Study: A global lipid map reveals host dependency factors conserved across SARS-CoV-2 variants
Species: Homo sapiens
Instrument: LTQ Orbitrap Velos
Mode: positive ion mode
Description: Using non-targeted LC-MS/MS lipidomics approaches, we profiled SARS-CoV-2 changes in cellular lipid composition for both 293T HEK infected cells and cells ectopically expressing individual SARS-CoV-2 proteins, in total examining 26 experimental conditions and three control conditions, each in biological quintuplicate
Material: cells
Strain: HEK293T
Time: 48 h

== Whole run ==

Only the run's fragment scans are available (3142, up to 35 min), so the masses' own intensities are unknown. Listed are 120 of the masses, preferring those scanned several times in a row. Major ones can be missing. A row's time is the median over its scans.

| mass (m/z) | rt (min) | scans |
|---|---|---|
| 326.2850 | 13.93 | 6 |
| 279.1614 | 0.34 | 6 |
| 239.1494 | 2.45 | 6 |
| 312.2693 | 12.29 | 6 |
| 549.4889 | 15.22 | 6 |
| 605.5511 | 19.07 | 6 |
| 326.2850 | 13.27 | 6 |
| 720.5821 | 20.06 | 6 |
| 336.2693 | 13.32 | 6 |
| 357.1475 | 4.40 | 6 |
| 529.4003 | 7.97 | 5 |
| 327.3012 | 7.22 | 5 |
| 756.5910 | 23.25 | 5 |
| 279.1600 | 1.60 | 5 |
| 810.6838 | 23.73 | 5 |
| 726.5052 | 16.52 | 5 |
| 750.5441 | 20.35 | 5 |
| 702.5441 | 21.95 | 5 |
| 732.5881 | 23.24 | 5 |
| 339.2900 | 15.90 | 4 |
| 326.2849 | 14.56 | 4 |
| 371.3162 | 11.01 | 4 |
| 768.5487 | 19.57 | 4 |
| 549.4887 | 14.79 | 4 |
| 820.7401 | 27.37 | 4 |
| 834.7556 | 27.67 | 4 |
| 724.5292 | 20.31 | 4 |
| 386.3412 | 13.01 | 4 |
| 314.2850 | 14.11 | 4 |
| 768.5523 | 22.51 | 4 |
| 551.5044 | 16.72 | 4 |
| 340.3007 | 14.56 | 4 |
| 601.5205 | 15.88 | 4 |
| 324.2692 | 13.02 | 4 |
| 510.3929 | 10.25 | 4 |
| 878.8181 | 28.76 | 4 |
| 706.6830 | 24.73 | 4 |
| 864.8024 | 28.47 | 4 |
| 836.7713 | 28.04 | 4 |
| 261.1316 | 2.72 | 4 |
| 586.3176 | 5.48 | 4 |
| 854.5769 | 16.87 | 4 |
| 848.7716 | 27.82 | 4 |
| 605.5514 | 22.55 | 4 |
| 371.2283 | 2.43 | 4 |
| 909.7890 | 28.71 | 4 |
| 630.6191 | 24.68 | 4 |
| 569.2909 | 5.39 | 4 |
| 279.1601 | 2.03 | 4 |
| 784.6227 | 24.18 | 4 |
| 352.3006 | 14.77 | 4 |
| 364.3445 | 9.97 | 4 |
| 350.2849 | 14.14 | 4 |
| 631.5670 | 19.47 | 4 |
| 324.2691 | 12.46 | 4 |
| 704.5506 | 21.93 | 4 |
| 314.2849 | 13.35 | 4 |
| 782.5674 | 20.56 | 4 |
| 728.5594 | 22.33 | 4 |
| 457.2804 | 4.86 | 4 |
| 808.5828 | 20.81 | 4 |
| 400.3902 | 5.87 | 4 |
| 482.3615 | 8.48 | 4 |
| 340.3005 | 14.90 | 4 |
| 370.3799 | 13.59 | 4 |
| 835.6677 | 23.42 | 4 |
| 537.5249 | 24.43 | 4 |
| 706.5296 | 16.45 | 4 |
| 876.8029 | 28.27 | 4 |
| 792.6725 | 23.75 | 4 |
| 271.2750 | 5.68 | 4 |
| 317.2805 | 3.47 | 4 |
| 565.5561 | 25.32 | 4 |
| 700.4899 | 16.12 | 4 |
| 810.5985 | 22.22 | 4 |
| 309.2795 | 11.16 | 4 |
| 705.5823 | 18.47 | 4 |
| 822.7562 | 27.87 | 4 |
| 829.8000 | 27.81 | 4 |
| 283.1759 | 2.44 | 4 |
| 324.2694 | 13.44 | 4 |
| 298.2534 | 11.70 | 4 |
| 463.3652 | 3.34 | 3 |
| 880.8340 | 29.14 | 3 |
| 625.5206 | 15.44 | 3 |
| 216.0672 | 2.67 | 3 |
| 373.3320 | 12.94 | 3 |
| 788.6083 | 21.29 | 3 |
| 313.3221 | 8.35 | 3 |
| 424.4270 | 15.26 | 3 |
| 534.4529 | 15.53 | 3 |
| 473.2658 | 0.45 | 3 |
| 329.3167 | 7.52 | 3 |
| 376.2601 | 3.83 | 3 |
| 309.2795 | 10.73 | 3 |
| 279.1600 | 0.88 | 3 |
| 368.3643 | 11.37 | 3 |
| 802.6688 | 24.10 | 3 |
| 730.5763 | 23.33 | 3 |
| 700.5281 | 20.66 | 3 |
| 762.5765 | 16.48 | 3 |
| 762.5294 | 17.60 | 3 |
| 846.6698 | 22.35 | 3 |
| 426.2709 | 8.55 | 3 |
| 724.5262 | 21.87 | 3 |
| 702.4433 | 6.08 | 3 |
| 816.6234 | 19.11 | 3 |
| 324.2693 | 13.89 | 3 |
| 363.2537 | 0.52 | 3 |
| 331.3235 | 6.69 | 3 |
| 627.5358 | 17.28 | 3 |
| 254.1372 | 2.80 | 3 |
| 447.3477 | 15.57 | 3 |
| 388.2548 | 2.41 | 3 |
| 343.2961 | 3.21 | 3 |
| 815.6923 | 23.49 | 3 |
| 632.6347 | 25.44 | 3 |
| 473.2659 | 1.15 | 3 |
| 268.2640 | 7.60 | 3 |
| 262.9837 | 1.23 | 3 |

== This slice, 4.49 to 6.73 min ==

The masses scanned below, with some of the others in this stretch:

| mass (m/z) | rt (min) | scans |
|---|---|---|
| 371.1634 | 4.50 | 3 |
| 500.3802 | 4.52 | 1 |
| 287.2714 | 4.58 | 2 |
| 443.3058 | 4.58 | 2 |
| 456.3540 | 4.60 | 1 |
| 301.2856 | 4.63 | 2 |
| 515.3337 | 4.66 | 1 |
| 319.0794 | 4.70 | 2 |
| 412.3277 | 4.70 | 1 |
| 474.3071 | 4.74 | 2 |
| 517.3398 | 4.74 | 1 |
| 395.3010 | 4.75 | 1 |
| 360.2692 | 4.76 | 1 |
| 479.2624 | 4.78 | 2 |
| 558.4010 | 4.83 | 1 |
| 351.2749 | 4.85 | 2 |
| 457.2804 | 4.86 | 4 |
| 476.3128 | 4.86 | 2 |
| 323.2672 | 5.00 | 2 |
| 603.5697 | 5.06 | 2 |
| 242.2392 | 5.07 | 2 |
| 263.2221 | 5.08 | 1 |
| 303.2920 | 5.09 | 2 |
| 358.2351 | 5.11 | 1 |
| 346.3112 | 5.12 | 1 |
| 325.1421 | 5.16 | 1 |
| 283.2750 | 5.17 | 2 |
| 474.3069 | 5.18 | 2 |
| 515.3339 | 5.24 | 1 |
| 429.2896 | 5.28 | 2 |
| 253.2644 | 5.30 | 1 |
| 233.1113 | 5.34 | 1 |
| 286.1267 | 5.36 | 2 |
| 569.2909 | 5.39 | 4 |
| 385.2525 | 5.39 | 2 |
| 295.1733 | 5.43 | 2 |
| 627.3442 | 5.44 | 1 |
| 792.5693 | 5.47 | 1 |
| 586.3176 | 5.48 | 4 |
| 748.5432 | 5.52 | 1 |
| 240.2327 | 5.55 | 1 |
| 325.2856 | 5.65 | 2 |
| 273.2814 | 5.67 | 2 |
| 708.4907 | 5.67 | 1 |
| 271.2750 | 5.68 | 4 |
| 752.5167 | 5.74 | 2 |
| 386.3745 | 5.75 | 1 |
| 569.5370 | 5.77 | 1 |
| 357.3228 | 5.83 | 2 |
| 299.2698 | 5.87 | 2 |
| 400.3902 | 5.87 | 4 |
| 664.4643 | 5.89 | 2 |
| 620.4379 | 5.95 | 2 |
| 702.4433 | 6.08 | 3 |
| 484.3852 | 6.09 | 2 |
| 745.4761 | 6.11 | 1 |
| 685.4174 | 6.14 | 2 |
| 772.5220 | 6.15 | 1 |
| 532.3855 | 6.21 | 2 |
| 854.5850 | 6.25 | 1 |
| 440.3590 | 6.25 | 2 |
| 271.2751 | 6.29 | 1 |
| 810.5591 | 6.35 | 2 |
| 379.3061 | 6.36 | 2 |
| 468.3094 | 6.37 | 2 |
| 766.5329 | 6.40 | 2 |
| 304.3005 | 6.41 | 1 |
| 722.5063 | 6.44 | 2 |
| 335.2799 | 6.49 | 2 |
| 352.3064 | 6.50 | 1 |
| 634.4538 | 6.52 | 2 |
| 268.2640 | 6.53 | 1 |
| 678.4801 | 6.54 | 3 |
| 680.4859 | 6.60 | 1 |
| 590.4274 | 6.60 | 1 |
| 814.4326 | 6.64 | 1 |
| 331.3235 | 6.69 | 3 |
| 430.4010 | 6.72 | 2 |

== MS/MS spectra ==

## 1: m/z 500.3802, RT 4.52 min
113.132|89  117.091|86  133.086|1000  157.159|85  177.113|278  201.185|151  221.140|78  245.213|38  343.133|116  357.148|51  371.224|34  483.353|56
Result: Likely formula C24H50O9 ([M+NH4]+, ion C24H54NO9+). Confidence 0.98.
Chance of each structure for C24H50O9 [M+NH4]+:
- CCCCCCCCOCCOCCOCCOCCOCCOCCOCCOCCO 47%
- CCCCC(CC)COCCOCCOCCOCCOCCOCCOCCOCCO 9%
- something else 44%
Peaks:
- 113.132: C8H17+
- 117.091: C6H13O2+
- 133.086: C6H13O3+
- 157.159: C10H21O+
- 177.113: C8H17O4+
- 201.185: C12H25O2+
- 221.140: C10H21O5+
- 483.353: C24H51O9+ (NH3 lost)

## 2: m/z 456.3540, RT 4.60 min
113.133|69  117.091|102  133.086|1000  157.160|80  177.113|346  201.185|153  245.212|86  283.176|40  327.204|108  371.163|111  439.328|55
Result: Likely formula C22H46O8 ([M+NH4]+, ion C22H50NO8+). Confidence 0.99.
Peaks:
- 113.133: C8H17+
- 117.091: C6H13O2+
- 133.086: C6H13O3+
- 157.160: C10H21O+
- 177.113: C8H17O4+
- 201.185: C12H25O2+
- 245.212: C14H29O3+
- 283.176: C12H27O7+
- 439.328: C22H47O8+ (NH3 lost)

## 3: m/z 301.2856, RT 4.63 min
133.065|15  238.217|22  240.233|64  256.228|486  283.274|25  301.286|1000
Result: Likely formula C17H36N2O2 ([M+H]+, ion C17H37N2O2+). Confidence 0.85.
Peaks:
- 238.217: C15H28NO+
- 240.233: C15H30NO+ (C2H7NO lost)
- 256.228: C15H30NO2+ (C2H7N lost)
- 283.274: C17H35N2O+ (H2O lost)
- 301.286: precursor

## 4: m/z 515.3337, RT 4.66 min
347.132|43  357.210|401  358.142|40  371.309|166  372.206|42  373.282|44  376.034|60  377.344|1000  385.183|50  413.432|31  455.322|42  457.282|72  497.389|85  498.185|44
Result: Composition C26H47N2O8+; not identified further. This ion alone may not settle the call. Confidence 0.93.
Peaks:
- 377.344: C25H45O2+
- 457.282: C24H41O8+ (C2H6N2 lost)

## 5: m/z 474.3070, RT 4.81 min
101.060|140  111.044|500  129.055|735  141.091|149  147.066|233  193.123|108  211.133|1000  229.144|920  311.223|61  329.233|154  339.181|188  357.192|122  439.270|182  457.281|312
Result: Composition C24H44NO8+; not identified further. Confidence 0.97.
Peaks:
- 101.060: C5H9O2+
- 111.044: C6H7O2+
- 129.055: C6H9O3+
- 141.091: C8H13O2+
- 147.066: C6H11O4+
- 193.123: C12H17O2+
- 211.133: C12H19O3+
- 229.144: C12H21O4+
- 311.223: C18H31O4+
- 329.233: C18H33O5+
- 357.192: C18H29O7+
- 439.270: C24H39O7+ (H2O + NH3 lost)
- 457.281: C24H41O8+ (NH3 lost)

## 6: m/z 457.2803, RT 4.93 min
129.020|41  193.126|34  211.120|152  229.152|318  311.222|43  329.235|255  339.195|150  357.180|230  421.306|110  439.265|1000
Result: Ion formula probably C24H41O8+. A better scan would help confirm this.

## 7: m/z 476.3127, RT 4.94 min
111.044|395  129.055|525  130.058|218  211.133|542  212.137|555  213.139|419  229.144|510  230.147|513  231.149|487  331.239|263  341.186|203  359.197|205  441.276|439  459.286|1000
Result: Neutral losses: NH3 to 459.286, H2O + NH3 to 441.276. By mass alone: 129.055 C6H9O3+, 111.044 C6H7O2+.

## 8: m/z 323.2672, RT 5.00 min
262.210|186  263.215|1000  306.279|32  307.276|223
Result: Ion formula probably C17H36N2NaO2+. This ion alone may not settle the call. Much of the strong signal is not assigned to this ion.

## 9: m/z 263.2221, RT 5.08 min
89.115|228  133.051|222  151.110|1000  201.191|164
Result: Composition C14H31O4+; not identified further. A better scan would help confirm this. Much of the strong signal is not assigned to this ion.

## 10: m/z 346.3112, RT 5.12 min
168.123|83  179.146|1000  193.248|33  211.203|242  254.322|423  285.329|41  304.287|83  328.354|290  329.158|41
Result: Ion formula probably C23H40NO+. A better scan would help confirm this. Much of the strong signal is not assigned to this ion.

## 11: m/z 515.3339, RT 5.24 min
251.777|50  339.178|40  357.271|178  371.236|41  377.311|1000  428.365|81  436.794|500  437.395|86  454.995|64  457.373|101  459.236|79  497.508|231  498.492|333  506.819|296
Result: Composition C26H47N2O8+; not identified further. This ion alone may not settle the call. Much of the strong signal is not assigned to this ion.

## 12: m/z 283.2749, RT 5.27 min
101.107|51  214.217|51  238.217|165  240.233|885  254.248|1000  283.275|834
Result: Composition C17H35N2O+; not identified further. Confidence 0.92.
Peaks:
- 101.107: C5H13N2+
- 214.217: C13H28NO+ (C4H7N lost)
- 238.217: C15H28NO+ (C2H7N lost)
- 240.233: C15H30NO+ (C2H5N lost)
- 254.248: C16H32NO+ (CH3N lost)
- 283.275: precursor

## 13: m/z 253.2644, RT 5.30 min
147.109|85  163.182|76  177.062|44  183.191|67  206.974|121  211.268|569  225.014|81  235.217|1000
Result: Ion formula probably C16H33N2+. This ion alone may not settle the call. Much of the strong signal is not assigned to this ion.

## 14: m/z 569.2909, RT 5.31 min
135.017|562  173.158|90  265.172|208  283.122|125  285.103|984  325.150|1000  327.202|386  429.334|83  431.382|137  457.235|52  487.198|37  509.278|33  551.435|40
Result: Ion formula probably C36H41O6+. A better scan would help confirm this. Much of the strong signal is not assigned to this ion.

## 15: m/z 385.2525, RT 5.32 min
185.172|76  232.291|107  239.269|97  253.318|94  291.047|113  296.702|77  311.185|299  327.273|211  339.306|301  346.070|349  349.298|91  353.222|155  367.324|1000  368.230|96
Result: Ion formula probably C20H37N2O3S+. A better scan would help confirm this. Much of the strong signal is not assigned to this ion.

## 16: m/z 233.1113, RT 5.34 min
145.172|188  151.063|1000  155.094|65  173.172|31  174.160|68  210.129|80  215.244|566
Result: Composition C13H17N2S+; not identified further. A better scan would help confirm this. Much of the strong signal is not assigned to this ion.

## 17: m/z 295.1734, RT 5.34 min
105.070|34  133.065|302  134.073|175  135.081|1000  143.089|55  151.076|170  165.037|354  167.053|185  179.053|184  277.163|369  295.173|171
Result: Ion formula probably C17H27O2S+. Confidence 0.79.
Peaks:
- 133.065: C9H9O+
- 134.073: C9H10O+•
- 135.081: C9H11O+
- 143.089: C8H15S+
- 151.076: C9H11O2+
- 165.037: C9H9OS+
- 167.053: C9H11OS+
- 179.053: C10H11OS+
- 277.163: C17H25OS+ (H2O lost)
- 295.173: precursor

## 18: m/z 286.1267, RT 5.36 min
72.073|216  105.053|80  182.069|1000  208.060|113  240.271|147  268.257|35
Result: Composition C17H20NOS+; not identified further. A better scan would help confirm this. Much of the strong signal is not assigned to this ion.

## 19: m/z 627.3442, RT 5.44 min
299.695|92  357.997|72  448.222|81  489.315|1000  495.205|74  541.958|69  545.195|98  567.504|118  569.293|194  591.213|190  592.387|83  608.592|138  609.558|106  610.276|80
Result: Composition C38H47N2O6+; not identified further. This ion alone may not settle the call. Confidence 0.93.
Peaks:
- 489.315: C36H41O+
- 569.293: C36H41O6+ (C2H6N2 lost)

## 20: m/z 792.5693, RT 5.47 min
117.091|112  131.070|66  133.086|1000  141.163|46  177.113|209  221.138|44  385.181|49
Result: [M+NH4]+ of C38H78O15; probably CCCCCCCCCCOCCOCCOCCOCCOCCOCCOCCOCCOCCOCCOCCOCCOCCOCCO or a near isomer. Confidence 0.75.
Peaks:
- 117.091: C6H13O2+
- 131.070: C6H11O3+
- 133.086: C6H13O3+
- 177.113: C8H17O4+
- 221.138: C10H21O5+

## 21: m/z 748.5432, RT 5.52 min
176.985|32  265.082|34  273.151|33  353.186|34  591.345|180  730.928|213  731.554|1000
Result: Composition C36H78NO14+; not identified further. A better scan would help confirm this. Much of the strong signal is not assigned to this ion.

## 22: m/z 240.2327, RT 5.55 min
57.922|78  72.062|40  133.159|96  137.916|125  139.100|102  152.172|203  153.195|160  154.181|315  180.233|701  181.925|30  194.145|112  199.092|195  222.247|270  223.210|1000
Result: Ion formula probably C15H30NO+. A better scan would help confirm this.

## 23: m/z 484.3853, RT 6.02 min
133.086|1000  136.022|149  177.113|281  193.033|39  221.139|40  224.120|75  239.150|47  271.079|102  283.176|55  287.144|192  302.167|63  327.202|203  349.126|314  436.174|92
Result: Likely formula C24H50O8 ([M+NH4]+, ion C24H54NO8+). Confidence 0.90.
Chance of each structure for C24H50O8 [M+NH4]+:
- CCCCCCCCCCOCCOCCOCCOCCOCCOCCOCCO 55%
- CC(C)CCCCCCCOCCOCCOCCOCCOCCOCCOCCO 4%
- something else 41%
Peaks:
- 133.086: C6H13O3+
- 177.113: C8H17O4+
- 239.150: C10H23O6+
- 283.176: C12H27O7+
- 327.202: C14H31O8+

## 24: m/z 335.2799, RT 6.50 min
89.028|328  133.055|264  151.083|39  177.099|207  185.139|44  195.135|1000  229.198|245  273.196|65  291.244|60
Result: Composition C18H39O5+; not identified further. A better scan would help confirm this. Much of the strong signal is not assigned to this ion.

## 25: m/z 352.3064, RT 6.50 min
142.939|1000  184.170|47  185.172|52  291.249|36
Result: Ion formula probably C18H42NO5+. This ion alone may not settle the call. Much of the strong signal is not assigned to this ion.

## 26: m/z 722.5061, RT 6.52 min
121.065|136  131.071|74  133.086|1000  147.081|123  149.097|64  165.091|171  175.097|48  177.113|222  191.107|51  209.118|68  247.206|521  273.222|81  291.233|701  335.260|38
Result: Tentatively CCCCCCCCCc1ccc(OCCOCCOCCOCCOCCOCCOCCOCCOCCOCCOCCO)cc1 or a related isomer (C37H68O12, [M+NH4]+). Confidence 0.53.
Chance of each structure for C37H68O12 [M+NH4]+:
- CCCCCCCCCc1ccc(OCCOCCOCCOCCOCCOCCOCCOCCOCCOCCOCCO)cc1 39%
- CCCCCCC(C)(C)c1ccc(OCCOCCOCCOCCOCCOCCOCCOCCOCCOCCOCCO)cc1 5%
- CCC(C)CCC(CC)c1ccc(OCCOCCOCCOCCOCCOCCOCCOCCOCCOCCOCCO)cc1 5%
- CCCCCC(C)(CC)c1ccc(OCCOCCOCCOCCOCCOCCOCCOCCOCCOCCOCCO)cc1 4%
- something else 47%
Peaks:
- 121.065: C8H9O+
- 131.071: C6H11O3+
- 133.086: C6H13O3+
- 147.081: C10H11O+
- 149.097: C10H13O+
- 165.091: C10H13O2+
- 175.097: C8H15O4+
- 177.113: C8H17O4+
- 191.107: C12H15O2+
- 209.118: C12H17O3+
- 247.206: C17H27O+
- 273.222: C19H29O+
- 291.233: C19H31O2+

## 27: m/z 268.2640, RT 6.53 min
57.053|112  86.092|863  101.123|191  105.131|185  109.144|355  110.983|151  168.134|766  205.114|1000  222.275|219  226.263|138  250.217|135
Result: Ion formula probably C17H34NO+. A better scan would help confirm this. Much of the strong signal is not assigned to this ion.

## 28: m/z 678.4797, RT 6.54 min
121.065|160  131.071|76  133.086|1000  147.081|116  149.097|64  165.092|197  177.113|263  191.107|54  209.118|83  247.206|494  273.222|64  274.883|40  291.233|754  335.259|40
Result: Tentatively CCCCCCCCCc1ccc(OCCOCCOCCOCCOCCOCCOCCOCCOCCOCCO)cc1 or a related isomer (C35H64O11, [M+NH4]+). Confidence 0.53.
Chance of each structure for C35H64O11 [M+NH4]+:
- CCCCCCCCCc1ccc(OCCOCCOCCOCCOCCOCCOCCOCCOCCOCCO)cc1 34%
- CC(C)CC(C)CC(C)c1ccc(OCCOCCOCCOCCOCCOCCOCCOCCOCCOCCO)cc1 6%
- CCC(C)CCC(CC)c1ccc(OCCOCCOCCOCCOCCOCCOCCOCCOCCOCCO)cc1 6%
- CCCCCCC(C)(C)c1ccc(OCCOCCOCCOCCOCCOCCOCCOCCOCCOCCO)cc1 4%
- CC(C)CCCCCCc1ccc(OCCOCCOCCOCCOCCOCCOCCOCCOCCOCCO)cc1 3%
- something else 47%
Peaks:
- 121.065: C8H9O+
- 131.071: C6H11O3+
- 133.086: C6H13O3+
- 147.081: C10H11O+
- 149.097: C10H13O+
- 165.092: C10H13O2+
- 177.113: C8H17O4+
- 191.107: C12H15O2+
- 209.118: C12H17O3+
- 247.206: C17H27O+
- 273.222: C19H29O+
- 291.233: C19H31O2+
- 335.259: C21H35O3+

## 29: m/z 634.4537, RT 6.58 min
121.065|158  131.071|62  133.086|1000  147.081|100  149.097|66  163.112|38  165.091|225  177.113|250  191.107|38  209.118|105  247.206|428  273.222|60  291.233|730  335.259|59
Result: Tentatively Nonoxynol-9, CCCCCCCCCc1ccc(OCCOCCOCCOCCOCCOCCOCCOCCOCCO)cc1 (C33H60O10, [M+NH4]+). Confidence 0.52.
Chance of each structure for C33H60O10 [M+NH4]+:
- Nonoxynol-9, CCCCCCCCCc1ccc(OCCOCCOCCOCCOCCOCCOCCOCCOCCO)cc1 52%
- CCC(C)CCC(CC)c1ccc(OCCOCCOCCOCCOCCOCCOCCOCCOCCO)cc1 7%
- CCC(C)CC(C)(CC)c1ccc(OCCOCCOCCOCCOCCOCCOCCOCCOCCO)cc1 6%
- CCCCCCC(C)(C)c1ccc(OCCOCCOCCOCCOCCOCCOCCOCCOCCO)cc1 5%
- something else 30%
Peaks:
- 121.065: C8H9O+
- 131.071: C6H11O3+
- 133.086: C6H13O3+
- 147.081: C10H11O+
- 149.097: C10H13O+
- 165.091: C10H13O2+
- 177.113: C8H17O4+
- 209.118: C12H17O3+
- 247.206: C17H27O+
- 273.222: C19H29O+
- 291.233: C19H31O2+
- 335.259: C21H35O3+

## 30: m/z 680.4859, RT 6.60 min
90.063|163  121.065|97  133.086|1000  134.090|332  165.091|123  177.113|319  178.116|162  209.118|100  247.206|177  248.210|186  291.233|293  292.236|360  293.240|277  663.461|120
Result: Ion formula probably C35H68NO11+. The selected precursor is its M+2 isotope peak. Confidence 0.64.

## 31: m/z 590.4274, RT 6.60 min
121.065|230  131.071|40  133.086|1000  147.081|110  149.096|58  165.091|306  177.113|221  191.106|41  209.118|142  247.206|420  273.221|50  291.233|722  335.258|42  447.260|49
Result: Tentatively CCCCCCCCCc1ccc(OCCOCCOCCOCCOCCOCCOCCOCCO)cc1 or a related isomer (C31H56O9, [M+NH4]+). Confidence 0.52.
Chance of each structure for C31H56O9 [M+NH4]+:
- CCCCCCCCCc1ccc(OCCOCCOCCOCCOCCOCCOCCOCCO)cc1 32%
- CCCCCCC(C)(C)c1ccc(OCCOCCOCCOCCOCCOCCOCCOCCO)cc1 6%
- CCC(C)CCC(CC)c1ccc(OCCOCCOCCOCCOCCOCCOCCOCCO)cc1 4%
- CCCCC(CCCC)c1ccc(OCCOCCOCCOCCOCCOCCOCCOCCO)cc1 4%
- CCCCCC(C)(CC)c1ccc(OCCOCCOCCOCCOCCOCCOCCOCCO)cc1 3%
- something else 51%
Peaks:
- 121.065: C8H9O+
- 147.081: C10H11O+
- 149.096: C10H13O+
- 165.091: C10H13O2+
- 191.106: C12H15O2+
- 209.118: C12H17O3+
- 247.206: C17H27O+
- 273.221: C19H29O+
- 291.233: C19H31O2+
- 447.260: C22H39O9+

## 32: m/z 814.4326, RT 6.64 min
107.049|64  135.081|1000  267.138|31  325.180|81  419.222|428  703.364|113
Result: Tentatively CC(C)(c1ccc(O)cc1)c1ccc(OCC(O)COc2ccc(C(C)(C)c3ccc(OCC(O)COc4ccc(C(C)(C)c5ccc(O)cc5)cc4)cc3)cc2)cc1 (C51H56O8, [M+NH4]+). Confidence 0.59. Likely class: Benzene and substituted derivatives.
Chance of each structure for C51H56O8 [M+NH4]+:
- CC(C)(c1ccc(O)cc1)c1ccc(OCC(O)COc2ccc(C(C)(C)c3ccc(OCC(O)COc4ccc(C(C)(C)c5ccc(O)cc5)cc4)cc3)cc2)cc1 59%
- something else 41%
Peaks:
- 107.049: C7H7O+
- 135.081: C9H11O+
- 325.180: C21H25O3+
- 419.222: C27H31O4+
- 703.364: C45H51O7+

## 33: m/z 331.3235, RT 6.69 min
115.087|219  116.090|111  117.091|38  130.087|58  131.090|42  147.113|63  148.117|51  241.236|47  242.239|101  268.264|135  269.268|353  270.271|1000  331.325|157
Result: By mass alone: 130.087 C6H12NO2+, 115.087 C5H11N2O+.

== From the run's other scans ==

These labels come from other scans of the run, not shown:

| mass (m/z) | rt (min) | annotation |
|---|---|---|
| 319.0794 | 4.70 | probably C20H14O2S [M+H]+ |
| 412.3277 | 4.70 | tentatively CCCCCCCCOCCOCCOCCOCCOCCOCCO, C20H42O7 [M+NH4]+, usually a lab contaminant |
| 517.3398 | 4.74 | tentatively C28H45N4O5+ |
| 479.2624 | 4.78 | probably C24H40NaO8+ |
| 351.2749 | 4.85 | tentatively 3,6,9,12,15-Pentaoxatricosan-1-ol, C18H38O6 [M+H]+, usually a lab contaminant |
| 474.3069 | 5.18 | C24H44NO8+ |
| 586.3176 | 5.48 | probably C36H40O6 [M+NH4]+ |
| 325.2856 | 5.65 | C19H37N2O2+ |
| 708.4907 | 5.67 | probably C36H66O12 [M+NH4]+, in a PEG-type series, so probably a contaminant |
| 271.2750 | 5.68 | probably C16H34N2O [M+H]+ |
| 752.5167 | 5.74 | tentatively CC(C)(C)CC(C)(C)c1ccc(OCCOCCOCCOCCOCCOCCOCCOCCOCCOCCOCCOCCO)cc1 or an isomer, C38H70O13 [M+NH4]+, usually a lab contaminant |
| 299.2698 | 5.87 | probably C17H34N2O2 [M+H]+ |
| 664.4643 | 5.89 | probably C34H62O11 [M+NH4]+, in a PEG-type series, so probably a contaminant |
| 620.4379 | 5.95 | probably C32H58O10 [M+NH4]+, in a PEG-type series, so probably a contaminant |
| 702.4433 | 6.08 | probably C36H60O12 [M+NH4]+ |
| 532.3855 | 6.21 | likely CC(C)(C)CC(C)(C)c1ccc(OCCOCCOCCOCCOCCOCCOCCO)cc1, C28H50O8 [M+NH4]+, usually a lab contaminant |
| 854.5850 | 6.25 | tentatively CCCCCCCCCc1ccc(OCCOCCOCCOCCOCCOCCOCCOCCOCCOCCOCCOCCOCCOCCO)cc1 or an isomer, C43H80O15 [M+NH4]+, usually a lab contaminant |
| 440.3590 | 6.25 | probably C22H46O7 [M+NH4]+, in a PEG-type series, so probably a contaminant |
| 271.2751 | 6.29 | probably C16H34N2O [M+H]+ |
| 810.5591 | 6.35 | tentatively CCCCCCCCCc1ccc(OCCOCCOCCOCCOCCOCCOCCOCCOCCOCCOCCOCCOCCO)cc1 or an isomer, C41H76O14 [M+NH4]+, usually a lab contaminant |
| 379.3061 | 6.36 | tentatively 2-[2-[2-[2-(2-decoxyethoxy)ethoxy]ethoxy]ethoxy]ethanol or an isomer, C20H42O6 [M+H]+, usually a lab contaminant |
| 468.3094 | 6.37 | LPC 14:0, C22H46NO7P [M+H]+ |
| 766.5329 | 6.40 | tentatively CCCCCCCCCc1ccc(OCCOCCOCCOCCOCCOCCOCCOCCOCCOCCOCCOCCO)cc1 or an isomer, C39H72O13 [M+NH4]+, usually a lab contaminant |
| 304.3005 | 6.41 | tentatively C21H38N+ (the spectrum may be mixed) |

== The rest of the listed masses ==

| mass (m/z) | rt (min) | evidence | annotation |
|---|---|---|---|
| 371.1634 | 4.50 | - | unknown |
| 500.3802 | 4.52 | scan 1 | probably C24H50O9 [M+NH4]+, in a PEG-type series, so probably a contaminant |
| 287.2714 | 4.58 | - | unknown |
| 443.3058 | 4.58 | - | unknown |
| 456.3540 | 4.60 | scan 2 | probably C22H46O8 [M+NH4]+, in a PEG-type series, so probably a contaminant |
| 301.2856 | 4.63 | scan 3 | probably C17H36N2O2 [M+H]+ |
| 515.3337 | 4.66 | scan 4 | probably C26H47N2O8+ |
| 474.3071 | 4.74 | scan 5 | C24H44NO8+ |
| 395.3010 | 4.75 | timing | probably [M+H]+ of the molecule that gives 412.3277 (tentatively CCCCCCCCOCCOCCOCCOCCOCCOCCO), usually a lab contaminant |
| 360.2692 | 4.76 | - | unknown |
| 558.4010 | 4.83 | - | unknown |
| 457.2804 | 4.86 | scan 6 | tentatively C24H41O8+ |
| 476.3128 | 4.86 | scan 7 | unknown |
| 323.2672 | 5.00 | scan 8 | tentatively C17H36N2NaO2+ (the spectrum may be mixed) |
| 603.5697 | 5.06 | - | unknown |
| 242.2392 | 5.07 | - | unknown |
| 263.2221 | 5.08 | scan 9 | probably C14H31O4+ (the spectrum may be mixed) |
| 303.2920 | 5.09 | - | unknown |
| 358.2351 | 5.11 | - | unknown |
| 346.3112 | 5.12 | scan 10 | tentatively C23H40NO+ (the spectrum may be mixed) |
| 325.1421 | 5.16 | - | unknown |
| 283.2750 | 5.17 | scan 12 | C17H35N2O+ |
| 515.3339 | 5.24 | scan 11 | probably C26H47N2O8+ (the spectrum may be mixed) |
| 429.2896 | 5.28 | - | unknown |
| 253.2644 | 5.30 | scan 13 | tentatively C16H33N2+ (the spectrum may be mixed) |
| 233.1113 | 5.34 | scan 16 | probably C13H17N2S+ (the spectrum may be mixed) |
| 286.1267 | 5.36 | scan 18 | probably C17H20NOS+ (the spectrum may be mixed) |
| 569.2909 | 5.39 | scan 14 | tentatively C36H41O6+ (the spectrum may be mixed) |
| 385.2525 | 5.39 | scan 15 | tentatively C20H37N2O3S+ (the spectrum may be mixed) |
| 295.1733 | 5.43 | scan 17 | tentatively C17H27O2S+ |
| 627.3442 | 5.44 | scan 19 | probably C38H47N2O6+ |
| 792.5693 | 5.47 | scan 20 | likely CCCCCCCCCCOCCOCCOCCOCCOCCOCCOCCOCCOCCOCCOCCOCCOCCOCCO or an isomer, C38H78O15 [M+NH4]+, usually a lab contaminant |
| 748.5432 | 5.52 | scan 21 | probably C36H78NO14+ (the spectrum may be mixed) |
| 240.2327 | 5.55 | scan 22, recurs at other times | tentatively C15H30NO+ (perhaps background, or a peak's tail) |
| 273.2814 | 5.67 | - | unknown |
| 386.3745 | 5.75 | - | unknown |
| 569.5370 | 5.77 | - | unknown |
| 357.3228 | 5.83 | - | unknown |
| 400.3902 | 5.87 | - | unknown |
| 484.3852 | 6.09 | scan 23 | probably C24H50O8 [M+NH4]+, in a PEG-type series, so probably a contaminant |
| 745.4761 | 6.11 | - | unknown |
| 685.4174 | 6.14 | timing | probably [M+H]+ of the molecule that gives 702.4433 (C36H60O12) |
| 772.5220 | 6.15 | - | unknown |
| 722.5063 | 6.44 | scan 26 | tentatively CCCCCCCCCc1ccc(OCCOCCOCCOCCOCCOCCOCCOCCOCCOCCOCCO)cc1 or an isomer, C37H68O12 [M+NH4]+, usually a lab contaminant |
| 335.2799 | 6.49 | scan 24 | probably C18H39O5+ (the spectrum may be mixed) |
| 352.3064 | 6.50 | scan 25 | tentatively C18H42NO5+ (the spectrum may be mixed), in a PEG-type series, so probably a contaminant |
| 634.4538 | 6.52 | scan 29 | tentatively Nonoxynol-9, C33H60O10 [M+NH4]+, usually a lab contaminant |
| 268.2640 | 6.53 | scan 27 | tentatively C17H34NO+ (the spectrum may be mixed) |
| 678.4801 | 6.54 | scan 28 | tentatively CCCCCCCCCc1ccc(OCCOCCOCCOCCOCCOCCOCCOCCOCCOCCO)cc1 or an isomer, C35H64O11 [M+NH4]+, usually a lab contaminant |
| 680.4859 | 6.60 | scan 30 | perhaps an isotope peak of C35H68NO11+ |
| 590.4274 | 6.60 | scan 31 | tentatively CCCCCCCCCc1ccc(OCCOCCOCCOCCOCCOCCOCCOCCO)cc1 or an isomer, C31H56O9 [M+NH4]+, usually a lab contaminant |
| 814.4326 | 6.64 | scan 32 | tentatively CC(C)(c1ccc(O)cc1)c1ccc(OCC(O)COc2ccc(C(C)(C)c3ccc(OCC(O)COc4ccc(C(C)(C)c5ccc(O)cc5)cc4)cc3)cc2)cc1, C51H56O8 [M+NH4]+, usually a lab contaminant |
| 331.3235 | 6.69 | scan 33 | unknown |
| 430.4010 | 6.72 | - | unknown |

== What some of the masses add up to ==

- At 4.70 min, 2 masses probably come from one molecule, tentatively CCCCCCCCOCCOCCOCCOCCOCCOCCO (C20H42O7), usually a lab contaminant: 412.3277 [M+NH4]+ and 395.3010 [M+H]+.
- At 6.08 min, 2 masses probably come from one molecule, C36H60O12: 702.4433 [M+NH4]+ and 685.4174 [M+H]+.